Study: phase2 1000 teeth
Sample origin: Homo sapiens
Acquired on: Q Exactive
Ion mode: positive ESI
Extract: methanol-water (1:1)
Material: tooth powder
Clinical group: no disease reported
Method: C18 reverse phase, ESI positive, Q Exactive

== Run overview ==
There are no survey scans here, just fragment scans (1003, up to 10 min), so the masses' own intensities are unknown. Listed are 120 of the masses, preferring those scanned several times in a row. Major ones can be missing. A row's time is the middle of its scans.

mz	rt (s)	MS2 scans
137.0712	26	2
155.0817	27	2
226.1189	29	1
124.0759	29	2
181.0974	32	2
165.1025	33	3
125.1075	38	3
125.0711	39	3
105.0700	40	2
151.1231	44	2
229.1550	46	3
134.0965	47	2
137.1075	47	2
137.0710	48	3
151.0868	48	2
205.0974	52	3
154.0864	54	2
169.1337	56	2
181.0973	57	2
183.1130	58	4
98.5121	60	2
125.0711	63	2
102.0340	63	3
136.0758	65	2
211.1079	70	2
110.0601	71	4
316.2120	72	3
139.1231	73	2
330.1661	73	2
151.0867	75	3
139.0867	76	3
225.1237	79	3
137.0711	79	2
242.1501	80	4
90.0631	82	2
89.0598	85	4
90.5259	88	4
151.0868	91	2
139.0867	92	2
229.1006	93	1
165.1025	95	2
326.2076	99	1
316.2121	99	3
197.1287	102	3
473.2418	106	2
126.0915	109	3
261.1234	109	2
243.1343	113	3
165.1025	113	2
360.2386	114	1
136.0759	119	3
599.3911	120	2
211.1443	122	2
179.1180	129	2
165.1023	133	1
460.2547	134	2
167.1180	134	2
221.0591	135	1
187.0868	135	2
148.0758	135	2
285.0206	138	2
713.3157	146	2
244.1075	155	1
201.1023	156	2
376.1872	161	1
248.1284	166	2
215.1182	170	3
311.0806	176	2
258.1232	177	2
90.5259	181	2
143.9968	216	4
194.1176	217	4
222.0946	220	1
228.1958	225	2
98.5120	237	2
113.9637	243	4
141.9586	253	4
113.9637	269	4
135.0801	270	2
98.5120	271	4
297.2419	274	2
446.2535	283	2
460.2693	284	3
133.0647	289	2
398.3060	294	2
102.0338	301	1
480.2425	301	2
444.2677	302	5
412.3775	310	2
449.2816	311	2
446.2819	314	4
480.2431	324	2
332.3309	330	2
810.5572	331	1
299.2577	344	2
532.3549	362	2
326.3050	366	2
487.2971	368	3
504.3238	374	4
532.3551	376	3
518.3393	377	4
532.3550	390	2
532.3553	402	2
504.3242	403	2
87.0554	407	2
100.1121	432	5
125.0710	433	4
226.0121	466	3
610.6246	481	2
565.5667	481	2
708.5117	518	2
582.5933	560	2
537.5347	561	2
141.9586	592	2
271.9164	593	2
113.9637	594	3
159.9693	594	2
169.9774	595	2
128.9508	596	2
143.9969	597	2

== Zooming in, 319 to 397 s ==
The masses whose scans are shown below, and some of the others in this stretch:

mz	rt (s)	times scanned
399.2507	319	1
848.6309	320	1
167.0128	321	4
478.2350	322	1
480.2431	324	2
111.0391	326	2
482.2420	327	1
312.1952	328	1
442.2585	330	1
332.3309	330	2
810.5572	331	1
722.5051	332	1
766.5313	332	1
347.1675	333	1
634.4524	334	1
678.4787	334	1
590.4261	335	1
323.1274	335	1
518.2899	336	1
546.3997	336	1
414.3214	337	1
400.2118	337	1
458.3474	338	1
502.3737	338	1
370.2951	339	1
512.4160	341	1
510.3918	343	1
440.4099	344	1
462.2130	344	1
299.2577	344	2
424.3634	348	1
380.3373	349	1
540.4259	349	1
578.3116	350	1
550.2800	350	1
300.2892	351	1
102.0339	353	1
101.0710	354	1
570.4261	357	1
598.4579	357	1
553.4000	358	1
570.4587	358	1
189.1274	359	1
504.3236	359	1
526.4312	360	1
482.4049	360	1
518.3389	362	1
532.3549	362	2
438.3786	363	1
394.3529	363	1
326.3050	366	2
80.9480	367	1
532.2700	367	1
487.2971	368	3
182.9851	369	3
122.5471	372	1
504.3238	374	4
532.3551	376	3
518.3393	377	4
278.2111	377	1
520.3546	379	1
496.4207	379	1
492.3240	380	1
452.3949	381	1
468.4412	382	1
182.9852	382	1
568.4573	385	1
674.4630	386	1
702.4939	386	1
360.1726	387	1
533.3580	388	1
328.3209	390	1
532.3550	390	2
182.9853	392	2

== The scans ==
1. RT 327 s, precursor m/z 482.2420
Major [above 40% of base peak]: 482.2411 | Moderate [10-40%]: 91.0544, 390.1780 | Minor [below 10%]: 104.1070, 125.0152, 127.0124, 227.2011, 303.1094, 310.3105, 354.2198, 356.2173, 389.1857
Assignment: Low-mass fragments fit 104.1070 C5H14NO+, 91.0544 C7H7+.

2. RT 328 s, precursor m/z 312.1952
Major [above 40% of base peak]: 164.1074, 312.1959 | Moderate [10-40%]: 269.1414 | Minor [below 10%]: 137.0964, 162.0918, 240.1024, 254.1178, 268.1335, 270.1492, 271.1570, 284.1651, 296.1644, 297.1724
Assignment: Tentatively CC1=CC(=O)C(C(C)C)=CC1=Nc1cc(C(C)C)c(O)cc1C or a related isomer (C20H25NO2, [M+H]+).
Possible structures for C20H25NO2 [M+H]+ (probability):
- 41% CC1=CC(=O)C(C(C)C)=CC1=Nc1cc(C(C)C)c(O)cc1C
- 59% none of these
Peaks:
- 312.1959: C20H26NO2+ precursor
- 297.1724: C19H23NO2+•
- 296.1644: C19H22NO2+
- 284.1651: C18H22NO2+
- 270.1492: C17H20NO2+
- 269.1414: C17H19NO2+•
- 268.1335: C17H18NO2+
- 254.1178: C16H16NO2+
- 240.1024: C15H14NO2+
- 164.1074: C10H14NO+
- 162.0918: C10H12NO+
- 137.0964: C9H13O+

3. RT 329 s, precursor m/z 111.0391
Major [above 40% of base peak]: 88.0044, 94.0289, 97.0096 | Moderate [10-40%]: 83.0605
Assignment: No annotation.

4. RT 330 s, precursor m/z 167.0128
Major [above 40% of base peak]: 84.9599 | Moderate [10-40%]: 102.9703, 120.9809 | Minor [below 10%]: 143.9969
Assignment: Likely inorganic or metal-containing ion.

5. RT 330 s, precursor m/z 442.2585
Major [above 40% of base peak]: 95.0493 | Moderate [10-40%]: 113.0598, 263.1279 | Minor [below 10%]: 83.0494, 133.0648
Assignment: Tentative composition C26H36NO5+. A better scan would help confirm this.
Peaks:
- 263.1279: C15H19O4+
- 133.0648: C9H9O+
- 113.0598: C6H9O2+
- 95.0493: C6H7O+
- 83.0494: C5H7O+

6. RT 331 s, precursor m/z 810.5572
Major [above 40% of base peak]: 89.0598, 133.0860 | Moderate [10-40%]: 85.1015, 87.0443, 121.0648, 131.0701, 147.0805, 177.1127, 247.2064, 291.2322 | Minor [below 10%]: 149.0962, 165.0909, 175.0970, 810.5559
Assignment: Tentatively CCCCCCCCCc1ccc(OCCOCCOCCOCCOCCOCCOCCOCCOCCOCCOCCOCCOCCO)cc1 or a related isomer (C41H76O14, [M+NH4]+).
Possible structures for C41H76O14 [M+NH4]+ (probability):
- 23% CCCCCCCCCc1ccc(OCCOCCOCCOCCOCCOCCOCCOCCOCCOCCOCCOCCOCCO)cc1
- 5% CCCCCCC(C)(C)c1ccc(OCCOCCOCCOCCOCCOCCOCCOCCOCCOCCOCCOCCOCCO)cc1
- 5% CCC(C)CCC(CC)c1ccc(OCCOCCOCCOCCOCCOCCOCCOCCOCCOCCOCCOCCOCCO)cc1
- 3% CCCCCC(C)(CC)c1ccc(OCCOCCOCCOCCOCCOCCOCCOCCOCCOCCOCCOCCOCCO)cc1
- 64% none of these
Peaks:
- 810.5559: C41H80NO14+ precursor
- 291.2322: C19H31O2+
- 247.2064: C17H27O+
- 177.1127: C8H17O4+
- 175.0970: C8H15O4+
- 165.0909: C10H13O2+
- 149.0962: C10H13O+
- 147.0805: C10H11O+
- 133.0860: C6H13O3+
- 131.0701: C6H11O3+
- 121.0648: C8H9O+
- 89.0598: C4H9O2+
- 87.0443: C4H7O2+
- 85.1015: C6H13+

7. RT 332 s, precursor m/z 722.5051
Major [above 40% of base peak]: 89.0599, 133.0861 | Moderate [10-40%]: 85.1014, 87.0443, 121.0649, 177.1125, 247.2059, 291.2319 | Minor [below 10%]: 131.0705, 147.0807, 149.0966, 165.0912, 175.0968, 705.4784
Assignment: Tentatively CCCCCCCCCc1ccc(OCCOCCOCCOCCOCCOCCOCCOCCOCCOCCOCCO)cc1 or a related isomer (C37H68O12, [M+NH4]+). Class: Phenol ethers.
Possible structures for C37H68O12 [M+NH4]+ (probability):
- 37% CCCCCCCCCc1ccc(OCCOCCOCCOCCOCCOCCOCCOCCOCCOCCOCCO)cc1
- 11% CCCCCCC(C)(C)c1ccc(OCCOCCOCCOCCOCCOCCOCCOCCOCCOCCOCCO)cc1
- 6% CCC(C)CCC(CC)c1ccc(OCCOCCOCCOCCOCCOCCOCCOCCOCCOCCOCCO)cc1
- 46% none of these
Peaks:
- 705.4784: C37H69O12+
- 291.2319: C19H31O2+
- 247.2059: C17H27O+
- 177.1125: C8H17O4+
- 175.0968: C8H15O4+
- 165.0912: C10H13O2+
- 149.0966: C10H13O+
- 147.0807: C10H11O+
- 133.0861: C6H13O3+
- 131.0705: C6H11O3+
- 121.0649: C8H9O+
- 89.0599: C4H9O2+
- 87.0443: C4H7O2+
- 85.1014: C6H13+

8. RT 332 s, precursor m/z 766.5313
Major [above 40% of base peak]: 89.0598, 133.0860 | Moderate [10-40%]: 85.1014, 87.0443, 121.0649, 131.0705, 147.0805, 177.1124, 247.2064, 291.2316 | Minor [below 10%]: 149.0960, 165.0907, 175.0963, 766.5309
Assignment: Tentatively CCCCCCCCCc1ccc(OCCOCCOCCOCCOCCOCCOCCOCCOCCOCCOCCOCCO)cc1 or a related isomer (C39H72O13, [M+NH4]+).
Possible structures for C39H72O13 [M+NH4]+ (probability):
- 33% CCCCCCCCCc1ccc(OCCOCCOCCOCCOCCOCCOCCOCCOCCOCCOCCOCCO)cc1
- 4% CCCCCCC(C)(C)c1ccc(OCCOCCOCCOCCOCCOCCOCCOCCOCCOCCOCCOCCO)cc1
- 63% none of these
Peaks:
- 766.5309: C39H76NO13+ precursor
- 291.2316: C19H31O2+
- 247.2064: C17H27O+
- 177.1124: C8H17O4+
- 175.0963: C8H15O4+
- 165.0907: C10H13O2+
- 149.0960: C10H13O+
- 147.0805: C10H11O+
- 133.0860: C6H13O3+
- 131.0705: C6H11O3+
- 121.0649: C8H9O+
- 89.0598: C4H9O2+
- 87.0443: C4H7O2+
- 85.1014: C6H13+

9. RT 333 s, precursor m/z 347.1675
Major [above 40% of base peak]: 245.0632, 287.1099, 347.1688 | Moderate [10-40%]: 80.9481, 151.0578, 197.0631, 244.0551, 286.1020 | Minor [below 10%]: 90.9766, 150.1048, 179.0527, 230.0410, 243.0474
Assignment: Ranked ion formulas (unconfirmed): C20H27O3S+ 0.44.

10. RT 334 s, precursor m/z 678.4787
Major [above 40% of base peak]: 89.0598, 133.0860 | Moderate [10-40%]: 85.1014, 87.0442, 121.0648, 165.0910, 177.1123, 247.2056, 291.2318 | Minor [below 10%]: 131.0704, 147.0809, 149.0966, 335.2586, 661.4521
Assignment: Tentatively CCCCCCCCCc1ccc(OCCOCCOCCOCCOCCOCCOCCOCCOCCOCCO)cc1 or a related isomer (C35H64O11, [M+NH4]+). Class: Phenol ethers.
Possible structures for C35H64O11 [M+NH4]+ (probability):
- 18% CCCCCCCCCc1ccc(OCCOCCOCCOCCOCCOCCOCCOCCOCCOCCO)cc1
- 14% CCCCCCC(C)(C)c1ccc(OCCOCCOCCOCCOCCOCCOCCOCCOCCOCCO)cc1
- 6% CC(C)CC(C)CC(C)c1ccc(OCCOCCOCCOCCOCCOCCOCCOCCOCCOCCO)cc1
- 62% none of these
Peaks:
- 661.4521: C35H65O11+
- 335.2586: C21H35O3+
- 291.2318: C19H31O2+
- 247.2056: C17H27O+
- 177.1123: C8H17O4+
- 165.0910: C10H13O2+
- 149.0966: C10H13O+
- 147.0809: C10H11O+
- 133.0860: C6H13O3+
- 131.0704: C6H11O3+
- 121.0648: C8H9O+
- 89.0598: C4H9O2+
- 87.0442: C4H7O2+
- 85.1014: C6H13+

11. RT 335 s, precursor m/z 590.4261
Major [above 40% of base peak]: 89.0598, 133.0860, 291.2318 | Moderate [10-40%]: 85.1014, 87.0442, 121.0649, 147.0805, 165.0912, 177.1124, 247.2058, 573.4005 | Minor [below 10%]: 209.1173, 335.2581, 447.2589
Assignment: Tentatively CCCCCCCCCc1ccc(OCCOCCOCCOCCOCCOCCOCCOCCO)cc1 or a related isomer (C31H56O9, [M+NH4]+). Class: Phenol ethers.
Possible structures for C31H56O9 [M+NH4]+ (probability):
- 30% CCCCCCCCCc1ccc(OCCOCCOCCOCCOCCOCCOCCOCCO)cc1
- 20% CCCCCCC(C)(C)c1ccc(OCCOCCOCCOCCOCCOCCOCCOCCO)cc1
- 50% none of these
Peaks:
- 573.4005: C31H57O9+
- 447.2589: C22H39O9+
- 291.2318: C19H31O2+
- 247.2058: C17H27O+
- 209.1173: C12H17O3+
- 165.0912: C10H13O2+
- 147.0805: C10H11O+
- 121.0649: C8H9O+
- 87.0442: C4H7O2+
- 85.1014: C6H13+

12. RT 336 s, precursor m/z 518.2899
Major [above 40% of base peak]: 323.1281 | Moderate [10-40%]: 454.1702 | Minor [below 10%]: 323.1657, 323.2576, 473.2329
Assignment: Ranked ion formulas (unconfirmed): C32H40NO5+ 0.65. If C32H40NO5+: fragment formulas: 473.2329 C30H33O5+, 323.1657 C21H23O3+, 323.1281 C20H19O4+.

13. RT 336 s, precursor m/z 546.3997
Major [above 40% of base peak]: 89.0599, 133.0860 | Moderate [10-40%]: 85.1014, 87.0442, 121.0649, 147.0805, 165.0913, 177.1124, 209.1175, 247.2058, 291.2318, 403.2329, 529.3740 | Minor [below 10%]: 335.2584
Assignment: Tentatively CCCCCCCCCc1ccc(OCCOCCOCCOCCOCCOCCOCCO)cc1 or a related isomer (C29H52O8, [M+NH4]+). Class: Benzene and substituted derivatives.
Possible structures for C29H52O8 [M+NH4]+ (probability):
- 22% CCCCCCCCCc1ccc(OCCOCCOCCOCCOCCOCCOCCO)cc1
- 18% CCCCCCC(C)(C)c1ccc(OCCOCCOCCOCCOCCOCCOCCO)cc1
- 60% none of these
Peaks:
- 529.3740: C29H53O8+
- 403.2329: C20H35O8+
- 291.2318: C19H31O2+
- 247.2058: C17H27O+
- 209.1175: C12H17O3+
- 165.0913: C10H13O2+
- 147.0805: C10H11O+
- 121.0649: C8H9O+
- 87.0442: C4H7O2+
- 85.1014: C6H13+

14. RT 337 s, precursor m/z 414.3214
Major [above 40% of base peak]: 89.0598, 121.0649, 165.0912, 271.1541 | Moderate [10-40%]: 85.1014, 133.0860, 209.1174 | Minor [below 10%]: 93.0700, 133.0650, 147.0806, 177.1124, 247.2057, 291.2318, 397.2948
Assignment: C23H44NO5+; most likely C23H40O5 as [M+NH4]+. No structure assigned.
Peaks:
- 397.2948: C23H41O5+
- 271.1541: C14H23O5+
- 209.1174: C12H17O3+
- 165.0912: C10H13O2+
- 147.0806: C10H11O+
- 133.0650: C9H9O+
- 121.0649: C8H9O+
- 93.0700: C7H9+
- 85.1014: C6H13+

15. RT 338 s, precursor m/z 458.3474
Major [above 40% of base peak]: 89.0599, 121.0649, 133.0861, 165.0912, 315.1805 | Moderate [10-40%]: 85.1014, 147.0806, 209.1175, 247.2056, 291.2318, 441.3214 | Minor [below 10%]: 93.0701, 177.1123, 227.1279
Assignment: C25H48NO6+; most likely C25H44O6 as [M+NH4]+. No structure assigned. Class: Benzene and substituted derivatives.
Possible structures for C25H44O6 [M+NH4]+ (probability):
- 28% CCCCCCC(C)(C)c1ccc(OCCOCCOCCOCCOCCO)cc1
- 14% CCCCCCCCCc1ccc(OCCOCCOCCOCCOCCO)cc1
- 58% none of these
Peaks:
- 441.3214: C25H45O6+
- 315.1805: C16H27O6+
- 247.2056: C17H27O+
- 227.1279: C12H19O4+
- 209.1175: C12H17O3+
- 165.0912: C10H13O2+
- 147.0806: C10H11O+
- 121.0649: C8H9O+
- 93.0701: C7H9+
- 85.1014: C6H13+

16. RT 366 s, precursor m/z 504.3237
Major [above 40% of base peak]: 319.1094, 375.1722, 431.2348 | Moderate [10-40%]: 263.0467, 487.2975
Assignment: [M+NH4]+ of C29H43O4P; best candidate, uncertain: CC(C)(C)c1cc2c(c(C(C)(C)C)c1)OP(=O)(O)Oc1c(cc(C(C)(C)C)cc1C(C)(C)C)C2.
Possible structures for C29H43O4P [M+NH4]+ (probability):
- 63% CC(C)(C)c1cc2c(c(C(C)(C)C)c1)OP(=O)(O)Oc1c(cc(C(C)(C)C)cc1C(C)(C)C)C2
- 37% none of these
Peaks:
- 487.2975: C29H44O4P+
- 431.2348: C25H36O4P+
- 375.1722: C21H28O4P+
- 319.1094: C17H20O4P+
- 263.0467: C13H12O4P+

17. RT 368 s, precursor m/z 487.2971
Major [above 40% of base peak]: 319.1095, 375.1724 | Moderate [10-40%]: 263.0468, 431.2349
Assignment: [M+H]+ of C29H43O4P; best candidate, uncertain: CC(C)(C)c1cc2c(c(C(C)(C)C)c1)OP(=O)(O)Oc1c(cc(C(C)(C)C)cc1C(C)(C)C)C2. Class: Organic phosphoric acids and derivatives.
Possible structures for C29H43O4P [M+H]+ (probability):
- 54% CC(C)(C)c1cc2c(c(C(C)(C)C)c1)OP(=O)(O)Oc1c(cc(C(C)(C)C)cc1C(C)(C)C)C2
- 4% CC(C)(C)c1ccc2c(C(C)(C)C)c1Cc1c(C(C)(C)C)ccc(c1C(C)(C)C)OP(=O)(O)O2
- 4% COP1(=O)Oc2c(cc(C(C)(C)C)cc2C(C)(C)C)-c2cc(C(C)(C)C)cc(C(C)(C)C)c2O1
- 4% CC(C)(C)c1cc2c(c(C(C)(C)C)c1)Cc1c(cc(C(C)(C)C)cc1C(C)(C)C)OP(=O)(O)O2
- 34% none of these
Peaks:
- 431.2349: C25H36O4P+
- 375.1724: C21H28O4P+
- 319.1095: C17H20O4P+
- 263.0468: C13H12O4P+

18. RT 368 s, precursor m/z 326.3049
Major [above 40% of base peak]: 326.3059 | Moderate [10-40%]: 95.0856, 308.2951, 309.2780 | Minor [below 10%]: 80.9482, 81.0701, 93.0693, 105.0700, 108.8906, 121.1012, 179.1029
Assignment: A weak lead: NAE 18:1, C20H39NO2, [M+H]+.
Peaks:
- 326.3059: C20H40NO2+ precursor
- 309.2780: C20H37O2+
- 308.2951: C20H38NO+
- 121.1012: C9H13+
- 105.0700: C8H9+
- 95.0856: C7H11+
- 93.0693: C7H9+
- 81.0701: C6H9+

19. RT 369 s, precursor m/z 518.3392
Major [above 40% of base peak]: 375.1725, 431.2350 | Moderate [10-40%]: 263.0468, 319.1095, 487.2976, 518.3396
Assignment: Mass differences fit CH5N to 487.2976. Ranked ion formulas (unconfirmed): C30H49NO4P+ 0.35.

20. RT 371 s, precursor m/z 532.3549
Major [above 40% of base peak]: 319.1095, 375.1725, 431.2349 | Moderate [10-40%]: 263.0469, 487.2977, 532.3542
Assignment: Tentative composition C24H54NO9S+. A better scan would help confirm this. Much of the strong signal is not assigned to this ion.

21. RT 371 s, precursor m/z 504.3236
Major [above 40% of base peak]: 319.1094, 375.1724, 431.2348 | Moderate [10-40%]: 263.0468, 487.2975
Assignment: [M+NH4]+ of C29H43O4P; best candidate, uncertain: CC(C)(C)c1cc2c(c(C(C)(C)C)c1)OP(=O)(O)Oc1c(cc(C(C)(C)C)cc1C(C)(C)C)C2.
Possible structures for C29H43O4P [M+NH4]+ (probability):
- 63% CC(C)(C)c1cc2c(c(C(C)(C)C)c1)OP(=O)(O)Oc1c(cc(C(C)(C)C)cc1C(C)(C)C)C2
- 37% none of these
Peaks:
- 487.2975: C29H44O4P+
- 431.2348: C25H36O4P+
- 375.1724: C21H28O4P+
- 319.1094: C17H20O4P+
- 263.0468: C13H12O4P+

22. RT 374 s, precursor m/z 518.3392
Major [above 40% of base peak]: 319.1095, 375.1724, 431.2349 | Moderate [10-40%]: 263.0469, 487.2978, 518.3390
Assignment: Mass differences fit CH5N to 487.2978. Ranked ion formulas (unconfirmed): C30H49NO4P+ 0.35.

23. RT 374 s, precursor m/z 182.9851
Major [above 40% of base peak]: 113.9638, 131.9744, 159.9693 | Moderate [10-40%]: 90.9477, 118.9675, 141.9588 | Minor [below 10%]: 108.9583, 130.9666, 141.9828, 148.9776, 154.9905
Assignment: Likely inorganic or metal-containing ion.

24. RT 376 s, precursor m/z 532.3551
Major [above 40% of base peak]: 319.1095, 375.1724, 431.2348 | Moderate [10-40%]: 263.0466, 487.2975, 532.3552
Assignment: Mass differences fit C2H7N to 487.2975. Ranked ion formulas (unconfirmed): C31H51NO4P+ 0.37.

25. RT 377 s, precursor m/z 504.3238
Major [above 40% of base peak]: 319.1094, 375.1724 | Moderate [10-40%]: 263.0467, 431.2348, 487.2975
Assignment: [M+NH4]+ of C29H43O4P; best candidate, uncertain: CC(C)(C)c1cc2c(c(C(C)(C)C)c1)OP(=O)(O)Oc1c(cc(C(C)(C)C)cc1C(C)(C)C)C2.
Possible structures for C29H43O4P [M+NH4]+ (probability):
- 63% CC(C)(C)c1cc2c(c(C(C)(C)C)c1)OP(=O)(O)Oc1c(cc(C(C)(C)C)cc1C(C)(C)C)C2
- 37% none of these
Peaks:
- 487.2975: C29H44O4P+
- 431.2348: C25H36O4P+
- 375.1724: C21H28O4P+
- 319.1094: C17H20O4P+
- 263.0467: C13H12O4P+

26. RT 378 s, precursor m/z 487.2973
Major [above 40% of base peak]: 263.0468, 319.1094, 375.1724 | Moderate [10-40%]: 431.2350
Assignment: [M+H]+ of C29H43O4P; best candidate, uncertain: CC(C)(C)c1cc2c(c(C(C)(C)C)c1)OP(=O)(O)Oc1c(cc(C(C)(C)C)cc1C(C)(C)C)C2. Class: Organic phosphoric acids and derivatives.
Possible structures for C29H43O4P [M+H]+ (probability):
- 54% CC(C)(C)c1cc2c(c(C(C)(C)C)c1)OP(=O)(O)Oc1c(cc(C(C)(C)C)cc1C(C)(C)C)C2
- 4% CC(C)(C)c1ccc2c(C(C)(C)C)c1Cc1c(C(C)(C)C)ccc(c1C(C)(C)C)OP(=O)(O)O2
- 4% COP1(=O)Oc2c(cc(C(C)(C)C)cc2C(C)(C)C)-c2cc(C(C)(C)C)cc(C(C)(C)C)c2O1
- 4% CC(C)(C)c1cc2c(c(C(C)(C)C)c1)Cc1c(cc(C(C)(C)C)cc1C(C)(C)C)OP(=O)(O)O2
- 34% none of these
Peaks:
- 431.2350: C25H36O4P+
- 375.1724: C21H28O4P+
- 319.1094: C17H20O4P+
- 263.0468: C13H12O4P+

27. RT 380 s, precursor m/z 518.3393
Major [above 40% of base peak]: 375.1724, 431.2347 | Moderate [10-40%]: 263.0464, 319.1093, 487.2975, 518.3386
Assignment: Mass differences fit CH5N to 487.2975. Ranked ion formulas (unconfirmed): C30H49NO4P+ 0.38.

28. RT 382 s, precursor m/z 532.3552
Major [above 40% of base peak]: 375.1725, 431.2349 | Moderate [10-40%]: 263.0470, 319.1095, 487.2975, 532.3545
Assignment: Mass differences fit C2H7N to 487.2975. Ranked ion formulas (unconfirmed): C31H51NO4P+ 0.34.

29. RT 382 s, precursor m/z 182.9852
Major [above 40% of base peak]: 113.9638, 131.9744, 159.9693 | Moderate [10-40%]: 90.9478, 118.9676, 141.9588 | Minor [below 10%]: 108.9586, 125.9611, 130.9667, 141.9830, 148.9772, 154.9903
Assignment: Likely inorganic or metal-containing ion.

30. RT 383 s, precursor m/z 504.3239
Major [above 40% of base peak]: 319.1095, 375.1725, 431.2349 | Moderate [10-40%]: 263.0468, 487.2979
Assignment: [M+NH4]+ of C29H43O4P; best candidate, uncertain: CC(C)(C)c1cc2c(c(C(C)(C)C)c1)OP(=O)(O)Oc1c(cc(C(C)(C)C)cc1C(C)(C)C)C2.
Possible structures for C29H43O4P [M+NH4]+ (probability):
- 63% CC(C)(C)c1cc2c(c(C(C)(C)C)c1)OP(=O)(O)Oc1c(cc(C(C)(C)C)cc1C(C)(C)C)C2
- 37% none of these
Peaks:
- 487.2979: C29H44O4P+
- 431.2349: C25H36O4P+
- 375.1725: C21H28O4P+
- 319.1095: C17H20O4P+
- 263.0468: C13H12O4P+

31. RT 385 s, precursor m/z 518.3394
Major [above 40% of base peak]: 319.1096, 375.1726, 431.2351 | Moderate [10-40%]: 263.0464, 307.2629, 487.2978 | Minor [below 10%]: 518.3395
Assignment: Mass differences fit CH5N to 487.2978. Ranked ion formulas (unconfirmed): C30H49NO4P+ 0.39.

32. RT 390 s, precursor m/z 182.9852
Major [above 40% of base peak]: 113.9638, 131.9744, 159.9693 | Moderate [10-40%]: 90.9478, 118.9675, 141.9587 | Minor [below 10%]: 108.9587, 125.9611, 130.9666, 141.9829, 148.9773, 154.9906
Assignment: Likely inorganic or metal-containing ion.

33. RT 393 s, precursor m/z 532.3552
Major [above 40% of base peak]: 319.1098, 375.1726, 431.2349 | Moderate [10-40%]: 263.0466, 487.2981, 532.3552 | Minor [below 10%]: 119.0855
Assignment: Tentative composition C31H48NO6+. What was isolated is the M+2 isotope of that ion.

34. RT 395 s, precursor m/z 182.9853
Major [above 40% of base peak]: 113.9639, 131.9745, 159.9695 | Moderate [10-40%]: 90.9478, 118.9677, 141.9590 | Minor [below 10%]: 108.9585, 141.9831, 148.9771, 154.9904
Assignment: Likely inorganic or metal-containing ion.

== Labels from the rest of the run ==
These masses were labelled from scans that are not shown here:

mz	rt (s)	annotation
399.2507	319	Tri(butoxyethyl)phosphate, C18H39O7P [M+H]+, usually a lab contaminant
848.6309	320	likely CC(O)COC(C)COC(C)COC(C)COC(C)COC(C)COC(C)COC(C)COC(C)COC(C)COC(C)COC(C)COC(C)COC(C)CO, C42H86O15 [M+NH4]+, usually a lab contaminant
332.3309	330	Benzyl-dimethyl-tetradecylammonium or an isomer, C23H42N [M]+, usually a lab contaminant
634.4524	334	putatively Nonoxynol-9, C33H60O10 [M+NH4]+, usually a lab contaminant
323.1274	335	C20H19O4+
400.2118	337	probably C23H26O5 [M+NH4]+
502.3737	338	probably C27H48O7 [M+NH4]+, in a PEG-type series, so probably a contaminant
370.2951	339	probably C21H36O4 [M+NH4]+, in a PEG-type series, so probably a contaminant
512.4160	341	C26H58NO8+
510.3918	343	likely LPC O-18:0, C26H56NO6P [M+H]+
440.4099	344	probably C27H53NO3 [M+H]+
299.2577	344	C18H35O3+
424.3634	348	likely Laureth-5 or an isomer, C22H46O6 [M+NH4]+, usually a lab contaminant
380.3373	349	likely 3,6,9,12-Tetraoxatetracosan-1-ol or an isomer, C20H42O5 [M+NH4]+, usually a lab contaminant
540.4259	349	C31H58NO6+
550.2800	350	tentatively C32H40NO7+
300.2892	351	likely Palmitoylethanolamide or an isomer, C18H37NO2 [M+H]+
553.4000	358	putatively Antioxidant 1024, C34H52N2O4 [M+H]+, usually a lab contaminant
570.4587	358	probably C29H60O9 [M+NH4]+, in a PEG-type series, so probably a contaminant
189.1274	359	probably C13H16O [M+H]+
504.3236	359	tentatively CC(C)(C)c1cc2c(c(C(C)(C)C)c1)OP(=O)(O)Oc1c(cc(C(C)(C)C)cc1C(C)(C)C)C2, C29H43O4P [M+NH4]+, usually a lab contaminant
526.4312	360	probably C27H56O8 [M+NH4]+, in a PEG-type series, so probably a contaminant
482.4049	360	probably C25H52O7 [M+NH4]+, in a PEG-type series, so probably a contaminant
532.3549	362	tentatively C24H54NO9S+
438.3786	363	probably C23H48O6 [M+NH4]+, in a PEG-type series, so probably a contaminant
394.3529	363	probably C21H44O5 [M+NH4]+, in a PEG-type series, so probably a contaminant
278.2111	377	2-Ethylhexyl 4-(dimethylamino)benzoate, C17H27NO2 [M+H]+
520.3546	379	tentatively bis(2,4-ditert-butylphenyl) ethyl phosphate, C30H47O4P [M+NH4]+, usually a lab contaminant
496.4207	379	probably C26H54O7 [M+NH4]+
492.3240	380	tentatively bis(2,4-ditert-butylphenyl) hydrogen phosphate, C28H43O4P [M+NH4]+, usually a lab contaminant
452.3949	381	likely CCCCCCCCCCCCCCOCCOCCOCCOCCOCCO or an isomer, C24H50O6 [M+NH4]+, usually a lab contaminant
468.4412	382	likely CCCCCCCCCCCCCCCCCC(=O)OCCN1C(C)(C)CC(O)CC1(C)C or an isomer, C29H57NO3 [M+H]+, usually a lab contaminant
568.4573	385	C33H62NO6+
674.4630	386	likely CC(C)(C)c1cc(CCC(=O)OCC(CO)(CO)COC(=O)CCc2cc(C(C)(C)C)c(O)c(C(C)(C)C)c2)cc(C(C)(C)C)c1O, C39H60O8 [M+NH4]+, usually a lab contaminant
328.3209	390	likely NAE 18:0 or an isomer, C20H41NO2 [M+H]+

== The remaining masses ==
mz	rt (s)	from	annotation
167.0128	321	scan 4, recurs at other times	probably an inorganic or metal-containing ion (perhaps background, or a peak's tail)
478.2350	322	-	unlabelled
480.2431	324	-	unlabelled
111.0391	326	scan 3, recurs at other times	unlabelled (perhaps background, or a peak's tail)
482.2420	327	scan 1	unlabelled
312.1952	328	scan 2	tentatively CC1=CC(=O)C(C(C)C)=CC1=Nc1cc(C(C)C)c(O)cc1C or an isomer, C20H25NO2 [M+H]+
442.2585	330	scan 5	tentatively C26H36NO5+
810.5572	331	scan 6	tentatively CCCCCCCCCc1ccc(OCCOCCOCCOCCOCCOCCOCCOCCOCCOCCOCCOCCOCCO)cc1 or an isomer, C41H76O14 [M+NH4]+, usually a lab contaminant
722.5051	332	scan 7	tentatively CCCCCCCCCc1ccc(OCCOCCOCCOCCOCCOCCOCCOCCOCCOCCOCCO)cc1 or an isomer, C37H68O12 [M+NH4]+, usually a lab contaminant
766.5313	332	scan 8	tentatively CCCCCCCCCc1ccc(OCCOCCOCCOCCOCCOCCOCCOCCOCCOCCOCCOCCO)cc1 or an isomer, C39H72O13 [M+NH4]+, usually a lab contaminant
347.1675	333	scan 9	unlabelled
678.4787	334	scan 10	tentatively CCCCCCCCCc1ccc(OCCOCCOCCOCCOCCOCCOCCOCCOCCOCCO)cc1 or an isomer, C35H64O11 [M+NH4]+, usually a lab contaminant
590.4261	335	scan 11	tentatively CCCCCCCCCc1ccc(OCCOCCOCCOCCOCCOCCOCCOCCO)cc1 or an isomer, C31H56O9 [M+NH4]+, usually a lab contaminant
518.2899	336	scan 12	unlabelled
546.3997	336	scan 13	tentatively CCCCCCCCCc1ccc(OCCOCCOCCOCCOCCOCCOCCO)cc1 or an isomer, C29H52O8 [M+NH4]+, usually a lab contaminant
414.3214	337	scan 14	probably C23H40O5 [M+NH4]+, in a PEG-type series, so probably a contaminant
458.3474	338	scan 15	probably C25H44O6 [M+NH4]+, in a PEG-type series, so probably a contaminant
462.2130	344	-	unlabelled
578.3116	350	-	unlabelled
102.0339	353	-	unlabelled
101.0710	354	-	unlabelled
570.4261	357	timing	probably [M+NH4]+ of the molecule that gives 553.4000 (putatively Antioxidant 1024), usually a lab contaminant
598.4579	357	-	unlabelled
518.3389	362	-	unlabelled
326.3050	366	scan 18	tentatively NAE 18:1, C20H39NO2 [M+H]+
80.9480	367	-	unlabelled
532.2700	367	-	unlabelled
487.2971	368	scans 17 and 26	tentatively CC(C)(C)c1cc2c(c(C(C)(C)C)c1)OP(=O)(O)Oc1c(cc(C(C)(C)C)cc1C(C)(C)C)C2, C29H43O4P [M+H]+, usually a lab contaminant
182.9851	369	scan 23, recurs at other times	probably an inorganic or metal-containing ion (perhaps background, or a peak's tail)
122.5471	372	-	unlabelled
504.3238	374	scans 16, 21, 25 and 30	tentatively CC(C)(C)c1cc2c(c(C(C)(C)C)c1)OP(=O)(O)Oc1c(cc(C(C)(C)C)cc1C(C)(C)C)C2, C29H43O4P [M+NH4]+, usually a lab contaminant
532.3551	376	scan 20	tentatively C24H54NO9S+ (the spectrum may be mixed)
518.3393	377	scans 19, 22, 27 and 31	unlabelled
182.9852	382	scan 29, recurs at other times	probably an inorganic or metal-containing ion (perhaps background, or a peak's tail)
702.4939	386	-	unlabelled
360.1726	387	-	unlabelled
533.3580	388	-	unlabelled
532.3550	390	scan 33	perhaps an isotope peak of C31H48NO6+
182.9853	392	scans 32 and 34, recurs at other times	probably an inorganic or metal-containing ion (perhaps background, or a peak's tail)

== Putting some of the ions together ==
- At 358 s, 2 masses probably come from one molecule, putatively Antioxidant 1024 (C34H52N2O4), usually a lab contaminant: 553.4000 [M+H]+ and 570.4261 [M+NH4]+.